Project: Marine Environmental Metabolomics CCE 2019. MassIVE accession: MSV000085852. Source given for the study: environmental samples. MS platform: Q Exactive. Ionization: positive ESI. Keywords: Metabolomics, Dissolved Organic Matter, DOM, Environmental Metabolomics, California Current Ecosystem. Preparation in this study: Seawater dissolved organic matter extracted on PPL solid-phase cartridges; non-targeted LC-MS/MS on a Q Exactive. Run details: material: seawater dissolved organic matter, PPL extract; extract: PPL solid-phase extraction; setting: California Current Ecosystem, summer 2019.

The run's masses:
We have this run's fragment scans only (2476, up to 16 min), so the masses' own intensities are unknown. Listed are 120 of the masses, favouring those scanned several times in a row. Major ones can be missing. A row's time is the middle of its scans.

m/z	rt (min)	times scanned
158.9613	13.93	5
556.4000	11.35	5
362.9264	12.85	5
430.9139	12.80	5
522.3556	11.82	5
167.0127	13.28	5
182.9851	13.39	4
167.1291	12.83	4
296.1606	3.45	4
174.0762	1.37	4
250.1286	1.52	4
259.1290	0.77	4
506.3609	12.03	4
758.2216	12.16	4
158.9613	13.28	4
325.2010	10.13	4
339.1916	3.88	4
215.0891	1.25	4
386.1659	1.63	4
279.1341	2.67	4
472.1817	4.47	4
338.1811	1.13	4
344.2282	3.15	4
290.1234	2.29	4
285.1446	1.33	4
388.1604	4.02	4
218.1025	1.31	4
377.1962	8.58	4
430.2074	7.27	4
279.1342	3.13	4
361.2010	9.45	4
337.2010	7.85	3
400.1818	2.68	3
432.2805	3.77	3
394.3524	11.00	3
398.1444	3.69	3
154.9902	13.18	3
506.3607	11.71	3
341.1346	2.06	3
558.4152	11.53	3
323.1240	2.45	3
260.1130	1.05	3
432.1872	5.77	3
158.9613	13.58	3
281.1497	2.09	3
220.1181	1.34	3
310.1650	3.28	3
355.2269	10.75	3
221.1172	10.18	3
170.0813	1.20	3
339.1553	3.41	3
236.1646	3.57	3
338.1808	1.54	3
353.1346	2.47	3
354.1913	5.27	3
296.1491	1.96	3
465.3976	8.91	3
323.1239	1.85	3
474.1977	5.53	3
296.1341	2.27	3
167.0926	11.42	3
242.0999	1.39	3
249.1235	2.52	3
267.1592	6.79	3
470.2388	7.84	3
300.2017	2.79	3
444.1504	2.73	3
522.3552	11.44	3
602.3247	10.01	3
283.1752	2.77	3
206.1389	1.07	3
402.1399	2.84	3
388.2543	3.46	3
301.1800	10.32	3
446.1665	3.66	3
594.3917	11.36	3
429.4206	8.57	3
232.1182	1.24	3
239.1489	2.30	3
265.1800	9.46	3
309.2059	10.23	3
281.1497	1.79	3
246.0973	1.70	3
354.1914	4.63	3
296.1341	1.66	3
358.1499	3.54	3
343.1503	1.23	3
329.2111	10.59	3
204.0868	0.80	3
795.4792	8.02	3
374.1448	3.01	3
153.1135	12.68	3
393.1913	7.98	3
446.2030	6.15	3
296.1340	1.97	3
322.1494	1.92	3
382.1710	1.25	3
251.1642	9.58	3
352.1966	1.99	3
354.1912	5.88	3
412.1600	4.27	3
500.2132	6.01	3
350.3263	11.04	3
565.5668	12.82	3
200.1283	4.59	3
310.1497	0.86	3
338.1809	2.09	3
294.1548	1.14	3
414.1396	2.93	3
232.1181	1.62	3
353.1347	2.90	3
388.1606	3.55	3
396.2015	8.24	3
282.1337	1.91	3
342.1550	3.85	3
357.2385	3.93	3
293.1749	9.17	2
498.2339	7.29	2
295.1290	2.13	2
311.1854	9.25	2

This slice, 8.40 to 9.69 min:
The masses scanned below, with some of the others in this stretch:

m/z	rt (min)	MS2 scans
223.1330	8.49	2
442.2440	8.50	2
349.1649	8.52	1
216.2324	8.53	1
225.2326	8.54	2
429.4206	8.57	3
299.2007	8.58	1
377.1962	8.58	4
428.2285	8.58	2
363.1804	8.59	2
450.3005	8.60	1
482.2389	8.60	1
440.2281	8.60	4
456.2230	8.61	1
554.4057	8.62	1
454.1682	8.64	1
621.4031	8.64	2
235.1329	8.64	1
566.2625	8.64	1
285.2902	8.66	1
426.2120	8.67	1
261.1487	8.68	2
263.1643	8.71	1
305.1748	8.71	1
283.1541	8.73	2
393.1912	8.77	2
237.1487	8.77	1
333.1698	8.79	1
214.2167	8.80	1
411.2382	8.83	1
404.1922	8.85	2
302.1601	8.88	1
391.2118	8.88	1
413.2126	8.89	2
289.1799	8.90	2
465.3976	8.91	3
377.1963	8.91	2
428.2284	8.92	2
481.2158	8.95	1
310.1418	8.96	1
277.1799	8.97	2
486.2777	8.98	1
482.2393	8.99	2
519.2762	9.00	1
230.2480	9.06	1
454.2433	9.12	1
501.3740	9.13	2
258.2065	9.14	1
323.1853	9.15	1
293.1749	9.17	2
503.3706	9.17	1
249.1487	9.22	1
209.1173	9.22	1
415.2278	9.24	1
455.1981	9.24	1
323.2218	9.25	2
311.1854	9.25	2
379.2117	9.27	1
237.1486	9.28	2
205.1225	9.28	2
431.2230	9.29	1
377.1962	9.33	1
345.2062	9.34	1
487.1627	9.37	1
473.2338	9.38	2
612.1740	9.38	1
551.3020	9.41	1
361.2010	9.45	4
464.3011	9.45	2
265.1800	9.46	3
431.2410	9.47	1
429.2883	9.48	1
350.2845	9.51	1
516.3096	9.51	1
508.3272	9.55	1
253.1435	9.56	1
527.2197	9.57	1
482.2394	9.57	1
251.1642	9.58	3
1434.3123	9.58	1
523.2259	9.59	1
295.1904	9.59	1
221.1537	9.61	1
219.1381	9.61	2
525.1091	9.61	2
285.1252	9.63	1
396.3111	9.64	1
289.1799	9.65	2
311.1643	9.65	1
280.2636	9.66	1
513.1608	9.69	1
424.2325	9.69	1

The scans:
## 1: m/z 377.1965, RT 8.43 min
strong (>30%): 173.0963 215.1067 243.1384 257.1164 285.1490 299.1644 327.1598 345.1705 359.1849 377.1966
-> Likely formula C21H28O6 ([M+H]+, ion C21H29O6+). Estimated probability 0.86.
Annotated peaks:
- 173.0963 C12H13O+
- 215.1067 C14H15O2+
- 243.1384 C16H19O2+
- 285.1490 C18H21O3+ loss of C3H8O3
- 299.1644 C19H23O3+ loss of C2H6O3
- 327.1598 C20H23O4+
- 345.1705 C20H25O5+ loss of CH4O
- 377.1966 C21H29O6+ precursor

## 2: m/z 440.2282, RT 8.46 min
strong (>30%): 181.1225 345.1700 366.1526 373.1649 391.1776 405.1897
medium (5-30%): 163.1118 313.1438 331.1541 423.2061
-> Likely formula C22H30O8 ([M+NH4]+, ion C22H34NO8+). Estimated probability 0.90.
Annotated peaks:
- 163.1118 C11H15O+
- 181.1225 C11H17O2+
- 313.1438 C19H21O4+
- 331.1541 C19H23O5+
- 345.1700 C20H25O5+
- 373.1649 C21H25O6+
- 391.1776 C21H27O7+

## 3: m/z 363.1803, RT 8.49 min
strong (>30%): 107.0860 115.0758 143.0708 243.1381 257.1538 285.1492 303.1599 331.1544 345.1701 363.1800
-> Composition C20H27O6+; not identified further. Estimated probability 1.00.
Annotated peaks:
- 107.0860 C8H11+
- 115.0758 C6H11O2+
- 143.0708 C7H11O3+
- 243.1381 C16H19O2+
- 257.1538 C17H21O2+
- 285.1492 C18H21O3+ loss of C2H6O3
- 303.1599 C18H23O4+ loss of C2H4O2
- 331.1544 C19H23O5+ loss of CH4O
- 345.1701 C20H25O5+ loss of H2O
- 363.1800 C20H27O6+ precursor

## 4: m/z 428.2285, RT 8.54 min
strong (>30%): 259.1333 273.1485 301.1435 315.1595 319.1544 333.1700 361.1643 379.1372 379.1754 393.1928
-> Likely formula C21H30O8 ([M+NH4]+, ion C21H34NO8+). Estimated probability 0.96.
Annotated peaks:
- 301.1435 C18H21O4+
- 315.1595 C19H23O4+
- 319.1544 C18H23O5+
- 333.1700 C19H25O5+
- 361.1643 C20H25O6+
- 379.1754 C20H27O7+
- 393.1928 C21H29O7+ loss of H2O + NH3

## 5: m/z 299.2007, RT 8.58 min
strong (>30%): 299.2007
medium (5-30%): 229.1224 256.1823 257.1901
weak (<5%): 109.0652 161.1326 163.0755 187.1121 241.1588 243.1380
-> Composition C20H27O2+; not identified further. Estimated probability 1.00.
Annotated peaks:
- 109.0652 C7H9O+
- 161.1326 C12H17+
- 163.0755 C10H11O2+
- 187.1121 C13H15O+
- 229.1224 C15H17O2+ loss of C5H10
- 241.1588 C17H21O+ loss of C3H6O
- 243.1380 C16H19O2+ loss of C4H8
- 256.1823 C18H24O+•
- 257.1901 C18H25O+ loss of C2H2O
- 299.2007 C20H27O2+ precursor

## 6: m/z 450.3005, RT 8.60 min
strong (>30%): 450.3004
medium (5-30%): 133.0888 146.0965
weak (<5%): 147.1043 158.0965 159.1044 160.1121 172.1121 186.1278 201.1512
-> Best ion formula, uncertain: C29H40NO3+. Estimated probability 0.82.
Annotated peaks:
- 146.0965 C10H12N+
- 147.1043 C10H13N+•
- 158.0965 C11H12N+
- 160.1121 C11H14N+
- 172.1121 C12H14N+
- 186.1278 C13H16N+
- 450.3004 C29H40NO3+ precursor
Possible structures for C29H39NO3 [M+H]+ (probability):
- Onapristone, CN(C)c1ccc(C2CC3(C)C(CCC3(O)CCCO)C3CCC4=CC(=O)CCC4=C23)cc1, p=0.13
- none of these, p=0.87

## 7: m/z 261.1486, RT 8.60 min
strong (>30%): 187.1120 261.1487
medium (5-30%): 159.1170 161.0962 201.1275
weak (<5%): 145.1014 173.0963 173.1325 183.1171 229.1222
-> Composition C16H21O3+; not identified further. Estimated probability 1.00.
Annotated peaks:
- 159.1170 C12H15+
- 161.0962 C11H13O+
- 173.0963 C12H13O+ loss of C4H8O2
- 173.1325 C13H17+ loss of C3H4O3
- 183.1171 C14H15+ loss of C2H6O3
- 187.1120 C13H15O+ loss of C3H6O2
- 201.1275 C14H17O+ loss of C2H4O2
- 229.1222 C15H17O2+ loss of CH4O
- 261.1487 C16H21O3+ precursor

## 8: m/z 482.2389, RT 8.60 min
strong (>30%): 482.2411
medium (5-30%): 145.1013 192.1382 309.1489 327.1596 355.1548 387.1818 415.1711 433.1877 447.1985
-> Composition C24H36NO9+; not identified further. Estimated probability 1.00.
Annotated peaks:
- 192.1382 C12H18NO+
- 355.1548 C21H23O5+
- 387.1818 C22H27O6+
- 433.1877 C23H29O8+
- 482.2411 C24H36NO9+ precursor

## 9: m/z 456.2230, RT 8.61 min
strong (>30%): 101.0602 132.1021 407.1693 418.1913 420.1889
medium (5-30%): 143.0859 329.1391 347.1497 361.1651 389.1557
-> Composition C22H34NO9+; not identified further. Estimated probability 0.99.
Annotated peaks:
- 101.0602 C5H9O2+
- 143.0859 C11H11+
- 329.1391 C19H21O5+
- 347.1497 C19H23O6+
- 361.1651 C20H25O6+

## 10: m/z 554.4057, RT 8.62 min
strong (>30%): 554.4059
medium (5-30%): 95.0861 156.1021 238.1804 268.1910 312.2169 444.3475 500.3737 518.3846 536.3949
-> Likely formula C31H55NO7 ([M+H]+, ion C31H56NO7+). Estimated probability 0.87.
Annotated peaks:
- 95.0861 C7H11+
- 156.1021 C8H14NO2+
- 238.1804 C14H24NO2+
- 268.1910 C15H26NO3+
- 312.2169 C17H30NO4+
- 444.3475 C28H46NO3+
- 500.3737 C31H50NO4+ loss of 3 H2O
- 518.3846 C31H52NO5+ loss of 2 H2O
- 536.3949 C31H54NO6+ loss of H2O
- 554.4059 C31H56NO7+ precursor

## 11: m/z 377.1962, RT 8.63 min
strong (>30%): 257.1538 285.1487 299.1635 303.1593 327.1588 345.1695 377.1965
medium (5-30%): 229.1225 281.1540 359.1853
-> Likely formula C21H28O6 ([M+H]+, ion C21H29O6+). Estimated probability 0.87.
Annotated peaks:
- 229.1225 C15H17O2+
- 257.1538 C17H21O2+
- 281.1540 C19H21O2+
- 285.1487 C18H21O3+ loss of C3H8O3
- 303.1593 C18H23O4+ loss of C3H6O2
- 345.1695 C20H25O5+ loss of CH4O
- 359.1853 C21H27O5+ loss of H2O
- 377.1965 C21H29O6+ precursor

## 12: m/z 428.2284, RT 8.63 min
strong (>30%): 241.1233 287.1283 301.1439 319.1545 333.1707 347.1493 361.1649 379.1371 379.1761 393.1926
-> Likely formula C21H30O8 ([M+NH4]+, ion C21H34NO8+). Estimated probability 0.98.
Annotated peaks:
- 301.1439 C18H21O4+
- 319.1545 C18H23O5+
- 333.1707 C19H25O5+
- 347.1493 C19H23O6+
- 361.1649 C20H25O6+
- 379.1761 C20H27O7+
- 393.1926 C21H29O7+ loss of H2O + NH3

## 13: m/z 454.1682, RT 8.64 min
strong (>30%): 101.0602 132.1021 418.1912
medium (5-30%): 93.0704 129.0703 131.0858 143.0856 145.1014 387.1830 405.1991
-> Fragments with one fitting formula: 143.0856 C11H11+, 132.1021 C6H14NO2+, 131.0858 C10H11+, 129.0703 C10H9+, 101.0602 C5H9O2+, 93.0704 C7H9+.

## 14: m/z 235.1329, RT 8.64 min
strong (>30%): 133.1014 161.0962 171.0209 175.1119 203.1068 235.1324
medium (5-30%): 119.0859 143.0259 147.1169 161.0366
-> Composition C14H19O3+; not identified further. Estimated probability 1.00.
Annotated peaks:
- 119.0859 C9H11+
- 133.1014 C10H13+
- 147.1169 C11H15+ loss of C3H4O3
- 161.0962 C11H13O+ loss of C3H6O2
- 175.1119 C12H15O+ loss of C2H4O2
- 203.1068 C13H15O2+ loss of CH4O
- 235.1324 C14H19O3+ precursor

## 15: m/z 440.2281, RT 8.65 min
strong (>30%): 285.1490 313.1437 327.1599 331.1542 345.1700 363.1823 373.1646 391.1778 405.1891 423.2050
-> Likely formula C22H30O8 ([M+NH4]+, ion C22H34NO8+). A better scan would help confirm this. Estimated probability 0.93.
Annotated peaks:
- 313.1437 C19H21O4+
- 327.1599 C20H23O4+
- 331.1542 C19H23O5+
- 345.1700 C20H25O5+
- 363.1823 C20H27O6+ loss of C2H7NO2
- 373.1646 C21H25O6+

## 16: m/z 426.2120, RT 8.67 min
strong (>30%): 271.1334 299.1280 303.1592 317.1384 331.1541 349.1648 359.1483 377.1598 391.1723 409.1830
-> Likely formula C21H28O8 ([M+NH4]+, ion C21H32NO8+). Estimated probability 0.96.
Annotated peaks:
- 299.1280 C18H19O4+
- 303.1592 C18H23O4+
- 317.1384 C18H21O5+
- 331.1541 C19H23O5+
- 349.1648 C19H25O6+ loss of C2H7NO2
- 377.1598 C20H25O7+

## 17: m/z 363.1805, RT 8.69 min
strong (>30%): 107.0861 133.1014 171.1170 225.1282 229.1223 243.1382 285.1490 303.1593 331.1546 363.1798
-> Composition C20H27O6+; not identified further. Estimated probability 1.00.
Annotated peaks:
- 107.0861 C8H11+
- 133.1014 C10H13+
- 171.1170 C13H15+
- 225.1282 C16H17O+
- 229.1223 C15H17O2+
- 243.1382 C16H19O2+
- 285.1490 C18H21O3+ loss of C2H6O3
- 303.1593 C18H23O4+ loss of C2H4O2
- 331.1546 C19H23O5+ loss of CH4O
- 363.1798 C20H27O6+ precursor

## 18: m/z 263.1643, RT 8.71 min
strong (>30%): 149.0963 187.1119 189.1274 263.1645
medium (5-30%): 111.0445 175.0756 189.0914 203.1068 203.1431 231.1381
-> Likely formula C16H22O3 ([M+H]+, ion C16H23O3+). Estimated probability 0.72.
Annotated peaks:
- 111.0445 C6H7O2+
- 149.0963 C10H13O+
- 175.0756 C11H11O2+ loss of C5H12O
- 187.1119 C13H15O+ loss of C3H8O2
- 189.0914 C12H13O2+ loss of C4H10O
- 189.1274 C13H17O+ loss of C3H6O2
- 203.1068 C13H15O2+ loss of C3H8O
- 203.1431 C14H19O+ loss of C2H4O2
- 231.1381 C15H19O2+ loss of CH4O
- 263.1645 C16H23O3+ precursor

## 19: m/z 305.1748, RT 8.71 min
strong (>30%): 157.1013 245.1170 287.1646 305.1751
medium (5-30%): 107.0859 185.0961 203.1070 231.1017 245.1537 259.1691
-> Composition C18H25O4+; not identified further. Estimated probability 1.00.
Annotated peaks:
- 107.0859 C8H11+
- 157.1013 C12H13+
- 185.0961 C13H13O+
- 203.1070 C13H15O2+
- 231.1017 C14H15O3+ loss of C4H10O
- 245.1170 C15H17O3+ loss of C3H8O
- 245.1537 C16H21O2+ loss of C2H4O2
- 259.1691 C17H23O2+ loss of CH2O2
- 287.1646 C18H23O3+ loss of H2O
- 305.1751 C18H25O4+ precursor

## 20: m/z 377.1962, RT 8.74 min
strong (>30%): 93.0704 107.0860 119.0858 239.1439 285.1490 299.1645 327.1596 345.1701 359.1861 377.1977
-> Likely formula C21H28O6 ([M+H]+, ion C21H29O6+). Estimated probability 0.85.
Annotated peaks:
- 93.0704 C7H9+
- 107.0860 C8H11+
- 119.0858 C9H11+
- 239.1439 C17H19O+
- 285.1490 C18H21O3+ loss of C3H8O3
- 299.1645 C19H23O3+ loss of C2H6O3
- 327.1596 C20H23O4+
- 345.1701 C20H25O5+ loss of CH4O
- 359.1861 C21H27O5+ loss of H2O
- 377.1977 C21H29O6+ precursor

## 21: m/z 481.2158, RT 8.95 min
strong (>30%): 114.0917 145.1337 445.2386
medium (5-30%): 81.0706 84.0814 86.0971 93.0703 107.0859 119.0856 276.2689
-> Fragments with one fitting formula: 145.1337 C7H17N2O+, 119.0856 C9H11+, 114.0917 C6H12NO+, 107.0859 C8H11+, 93.0703 C7H9+, 86.0971 C5H12N+, 84.0814 C5H10N+, 81.0706 C6H9+. Often a marker: 86.0971 (leucine or isoleucine immonium); isomers are possible.

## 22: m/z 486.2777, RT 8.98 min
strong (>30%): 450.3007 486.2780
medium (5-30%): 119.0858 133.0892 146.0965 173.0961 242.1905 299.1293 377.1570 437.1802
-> Fragments with one fitting formula: 146.0965 C10H12N+, 119.0858 C9H11+.

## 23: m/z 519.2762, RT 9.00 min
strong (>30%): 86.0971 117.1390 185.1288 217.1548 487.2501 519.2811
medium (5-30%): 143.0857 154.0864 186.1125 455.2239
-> Precursor loses CH4O to 487.2501. Fragments with one fitting formula: 154.0864 C8H12NO2+, 143.0857 C11H11+, 117.1390 C6H17N2+, 86.0971 C5H12N+. Often a marker: 86.0971 (leucine or isoleucine immonium); isomers are possible. Candidate ion formulas, none certain: C20H43N2O13+, score 0.13.

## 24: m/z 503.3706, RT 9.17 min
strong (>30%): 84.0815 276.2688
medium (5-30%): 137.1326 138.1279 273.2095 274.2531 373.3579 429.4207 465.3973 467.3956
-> Precursor loses HCl to 467.3956. Fragments with one fitting formula: 138.1279 C9H16N+, 137.1326 C10H17+, 84.0815 C5H10N+. Often a marker: 84.0815 (lysine or pipecolate immonium); isomers are possible.

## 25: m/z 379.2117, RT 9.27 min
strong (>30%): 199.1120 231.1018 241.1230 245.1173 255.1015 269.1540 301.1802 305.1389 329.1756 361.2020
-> Composition C21H31O6+; not identified further. Estimated probability 0.97.
Annotated peaks:
- 199.1120 C14H15O+
- 231.1018 C14H15O3+
- 245.1173 C15H17O3+
- 269.1540 C18H21O2+
- 301.1802 C19H25O3+ loss of C2H6O3
- 305.1389 C17H21O5+ loss of C4H10O
- 329.1756 C20H25O4+
- 361.2020 C21H29O5+ loss of H2O

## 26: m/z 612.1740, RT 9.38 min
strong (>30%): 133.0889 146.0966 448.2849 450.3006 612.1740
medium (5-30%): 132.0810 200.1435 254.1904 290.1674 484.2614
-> Fragments with one fitting formula: 146.0966 C10H12N+, 132.0810 C9H10N+.

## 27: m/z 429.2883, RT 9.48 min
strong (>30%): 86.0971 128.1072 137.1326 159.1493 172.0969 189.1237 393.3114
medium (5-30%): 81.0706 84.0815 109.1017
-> Precursor loses HCl to 393.3114. Fragments with one fitting formula: 159.1493 C8H19N2O+, 137.1326 C10H17+, 128.1072 C7H14NO+, 109.1017 C8H13+, 86.0971 C5H12N+, 84.0815 C5H10N+, 81.0706 C6H9+. Often a marker: 86.0971 (leucine or isoleucine immonium), 84.0815 (lysine or pipecolate immonium); isomers are possible.

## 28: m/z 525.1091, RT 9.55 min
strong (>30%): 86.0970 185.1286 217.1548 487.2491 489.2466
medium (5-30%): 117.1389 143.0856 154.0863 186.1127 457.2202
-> Fragments with one fitting formula: 154.0863 C8H12NO2+, 143.0856 C11H11+, 117.1389 C6H17N2+, 86.0970 C5H12N+. Often a marker: 86.0970 (leucine or isoleucine immonium); isomers are possible.

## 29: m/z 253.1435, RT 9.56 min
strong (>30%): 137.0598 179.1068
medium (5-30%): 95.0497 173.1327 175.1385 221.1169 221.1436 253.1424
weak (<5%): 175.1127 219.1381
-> Likely formula C14H20O4 ([M+H]+, ion C14H21O4+). Estimated probability 0.88.
Annotated peaks:
- 95.0497 C6H7O+
- 137.0598 C8H9O2+
- 173.1327 C13H17+ loss of CH4O4
- 179.1068 C11H15O2+ loss of C3H6O2
- 221.1169 C13H17O3+ loss of CH4O
- 253.1424 C14H21O4+ precursor

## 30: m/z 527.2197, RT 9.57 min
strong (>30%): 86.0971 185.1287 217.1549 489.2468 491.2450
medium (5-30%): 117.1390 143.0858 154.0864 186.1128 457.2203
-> Precursor loses HCl to 491.2450. Fragments with one fitting formula: 154.0864 C8H12NO2+, 143.0858 C11H11+, 117.1390 C6H17N2+, 86.0971 C5H12N+. Often a marker: 86.0971 (leucine or isoleucine immonium); isomers are possible.

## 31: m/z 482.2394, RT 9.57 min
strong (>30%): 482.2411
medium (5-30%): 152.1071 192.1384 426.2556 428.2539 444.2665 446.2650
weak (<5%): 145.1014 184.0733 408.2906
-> Best ion formula, uncertain: C24H36NO9+. A better scan would help confirm this.

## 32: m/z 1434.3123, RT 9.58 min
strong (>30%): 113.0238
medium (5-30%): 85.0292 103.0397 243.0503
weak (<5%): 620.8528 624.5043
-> Fragments with one fitting formula: 113.0238 C5H5O3+, 103.0397 C4H7O3+, 85.0292 C4H5O2+.

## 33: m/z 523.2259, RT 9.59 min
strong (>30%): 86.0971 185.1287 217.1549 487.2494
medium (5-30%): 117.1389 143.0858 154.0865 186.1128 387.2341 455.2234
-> Precursor loses HCl to 487.2494. Fragments with one fitting formula: 154.0865 C8H12NO2+, 143.0858 C11H11+, 117.1389 C6H17N2+, 86.0971 C5H12N+. Often a marker: 86.0971 (leucine or isoleucine immonium); isomers are possible.

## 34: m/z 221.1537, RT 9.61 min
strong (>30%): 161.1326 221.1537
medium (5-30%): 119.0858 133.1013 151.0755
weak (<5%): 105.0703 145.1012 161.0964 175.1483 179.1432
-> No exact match. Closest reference: Walleminone, C=C1CC(O)C(O)C(C)C(=O)CC2C1CC2(C)C ([M+H-H2O]+ 235.1693), shifted by -14.0157 (-CH2). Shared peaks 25, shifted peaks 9. Ion formula C14H21O2+. Treat the relationship as a lead only.
Annotated peaks:
- 105.0703 C8H9+
- 119.0858 C9H11+
- 133.1013 C10H13+ loss of C4H8O2
- 151.0755 C9H11O2+ loss of C5H10
- 161.0964 C11H13O+ loss of C3H8O
- 161.1326 C12H17+ loss of C2H4O2
- 175.1483 C13H19+ loss of CH2O2
- 221.1537 C14H21O2+ precursor

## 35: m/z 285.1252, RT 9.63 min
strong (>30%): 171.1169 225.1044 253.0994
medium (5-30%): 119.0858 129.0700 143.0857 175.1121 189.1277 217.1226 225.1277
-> Best ion formula, uncertain: C15H22ClO3+. Estimated probability 0.64.
Annotated peaks:
- 119.0858 C9H11+
- 129.0700 C10H9+
- 143.0857 C11H11+
- 171.1169 C13H15+
- 175.1121 C12H15O+
- 189.1277 C13H17O+ loss of C2H5ClO2
- 217.1226 C14H17O2+
- 225.1044 C13H18ClO+ loss of C2H4O2
- 253.0994 C14H18ClO2+ loss of CH4O

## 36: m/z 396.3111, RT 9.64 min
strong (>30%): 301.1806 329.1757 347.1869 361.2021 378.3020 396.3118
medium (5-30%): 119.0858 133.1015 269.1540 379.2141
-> Composition C23H42NO4+; not identified further.

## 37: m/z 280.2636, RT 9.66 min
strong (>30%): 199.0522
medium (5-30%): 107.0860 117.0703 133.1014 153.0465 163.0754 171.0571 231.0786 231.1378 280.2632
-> Composition C18H34NO+; not identified further. A better scan would help confirm this. Much of the strong signal is not assigned to this ion.

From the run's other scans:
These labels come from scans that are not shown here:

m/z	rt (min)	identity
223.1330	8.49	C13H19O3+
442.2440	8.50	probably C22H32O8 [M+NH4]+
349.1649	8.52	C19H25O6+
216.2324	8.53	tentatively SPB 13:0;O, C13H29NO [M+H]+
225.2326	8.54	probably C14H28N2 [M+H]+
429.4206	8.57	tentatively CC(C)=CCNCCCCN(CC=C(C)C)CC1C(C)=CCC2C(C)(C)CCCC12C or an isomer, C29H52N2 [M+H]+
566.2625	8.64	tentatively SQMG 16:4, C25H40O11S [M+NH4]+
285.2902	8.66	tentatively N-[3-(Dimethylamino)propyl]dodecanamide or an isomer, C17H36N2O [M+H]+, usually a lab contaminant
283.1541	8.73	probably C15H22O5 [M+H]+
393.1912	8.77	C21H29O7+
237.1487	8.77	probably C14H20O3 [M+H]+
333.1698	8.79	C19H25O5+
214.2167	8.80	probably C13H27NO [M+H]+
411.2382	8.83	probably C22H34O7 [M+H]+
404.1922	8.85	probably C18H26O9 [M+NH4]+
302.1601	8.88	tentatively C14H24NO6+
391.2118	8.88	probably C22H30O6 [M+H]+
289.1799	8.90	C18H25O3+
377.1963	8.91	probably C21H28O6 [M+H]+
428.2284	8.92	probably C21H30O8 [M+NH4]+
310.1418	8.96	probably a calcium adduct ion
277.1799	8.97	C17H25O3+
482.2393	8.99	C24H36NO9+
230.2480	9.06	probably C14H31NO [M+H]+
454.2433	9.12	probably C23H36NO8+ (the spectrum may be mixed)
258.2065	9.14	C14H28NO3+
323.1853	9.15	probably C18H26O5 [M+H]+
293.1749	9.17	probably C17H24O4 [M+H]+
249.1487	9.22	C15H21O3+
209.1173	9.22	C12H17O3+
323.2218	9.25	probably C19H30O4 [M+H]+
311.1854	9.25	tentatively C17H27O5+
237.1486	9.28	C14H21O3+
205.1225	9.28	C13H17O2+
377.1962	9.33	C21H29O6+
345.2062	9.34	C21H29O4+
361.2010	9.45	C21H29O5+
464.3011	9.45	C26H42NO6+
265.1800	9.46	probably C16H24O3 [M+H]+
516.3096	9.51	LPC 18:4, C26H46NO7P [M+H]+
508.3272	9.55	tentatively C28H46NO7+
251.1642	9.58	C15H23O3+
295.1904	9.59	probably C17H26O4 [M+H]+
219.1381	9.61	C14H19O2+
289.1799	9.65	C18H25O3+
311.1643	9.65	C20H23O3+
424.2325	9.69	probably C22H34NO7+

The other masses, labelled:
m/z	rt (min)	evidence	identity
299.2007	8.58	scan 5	C20H27O2+
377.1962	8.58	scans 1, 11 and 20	probably C21H28O6 [M+H]+
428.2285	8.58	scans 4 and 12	probably C21H30O8 [M+NH4]+
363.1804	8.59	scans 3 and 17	C20H27O6+
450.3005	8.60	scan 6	tentatively C29H40NO3+
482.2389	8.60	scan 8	C24H36NO9+
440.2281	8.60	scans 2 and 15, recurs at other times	probably C22H30O8 [M+NH4]+ (perhaps background, or a peak's tail)
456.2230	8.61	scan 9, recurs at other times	C22H34NO9+ (perhaps background, or a peak's tail)
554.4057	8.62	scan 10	probably C31H55NO7 [M+H]+
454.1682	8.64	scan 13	unknown
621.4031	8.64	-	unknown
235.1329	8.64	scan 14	C14H19O3+
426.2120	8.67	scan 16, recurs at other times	probably C21H28O8 [M+NH4]+ (perhaps background, or a peak's tail)
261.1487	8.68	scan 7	C16H21O3+
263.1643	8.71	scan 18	probably C16H22O3 [M+H]+
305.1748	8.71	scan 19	C18H25O4+
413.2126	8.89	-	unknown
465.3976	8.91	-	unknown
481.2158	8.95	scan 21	unknown
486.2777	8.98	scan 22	unknown
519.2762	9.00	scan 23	unknown
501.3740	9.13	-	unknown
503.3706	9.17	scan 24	unknown
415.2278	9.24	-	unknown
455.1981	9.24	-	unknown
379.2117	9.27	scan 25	C21H31O6+
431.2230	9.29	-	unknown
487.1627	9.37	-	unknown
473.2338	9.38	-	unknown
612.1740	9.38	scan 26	unknown
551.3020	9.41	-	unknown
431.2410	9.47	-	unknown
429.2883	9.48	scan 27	unknown
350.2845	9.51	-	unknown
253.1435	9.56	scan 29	probably C14H20O4 [M+H]+
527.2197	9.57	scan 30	unknown
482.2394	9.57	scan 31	tentatively C24H36NO9+
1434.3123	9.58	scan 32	unknown
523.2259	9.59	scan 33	unknown
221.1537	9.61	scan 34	C14H21O2+
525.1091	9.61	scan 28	unknown
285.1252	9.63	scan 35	tentatively C15H22ClO3+
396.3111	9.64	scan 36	probably C23H42NO4+
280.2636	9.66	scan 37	probably C18H34NO+ (the spectrum may be mixed)
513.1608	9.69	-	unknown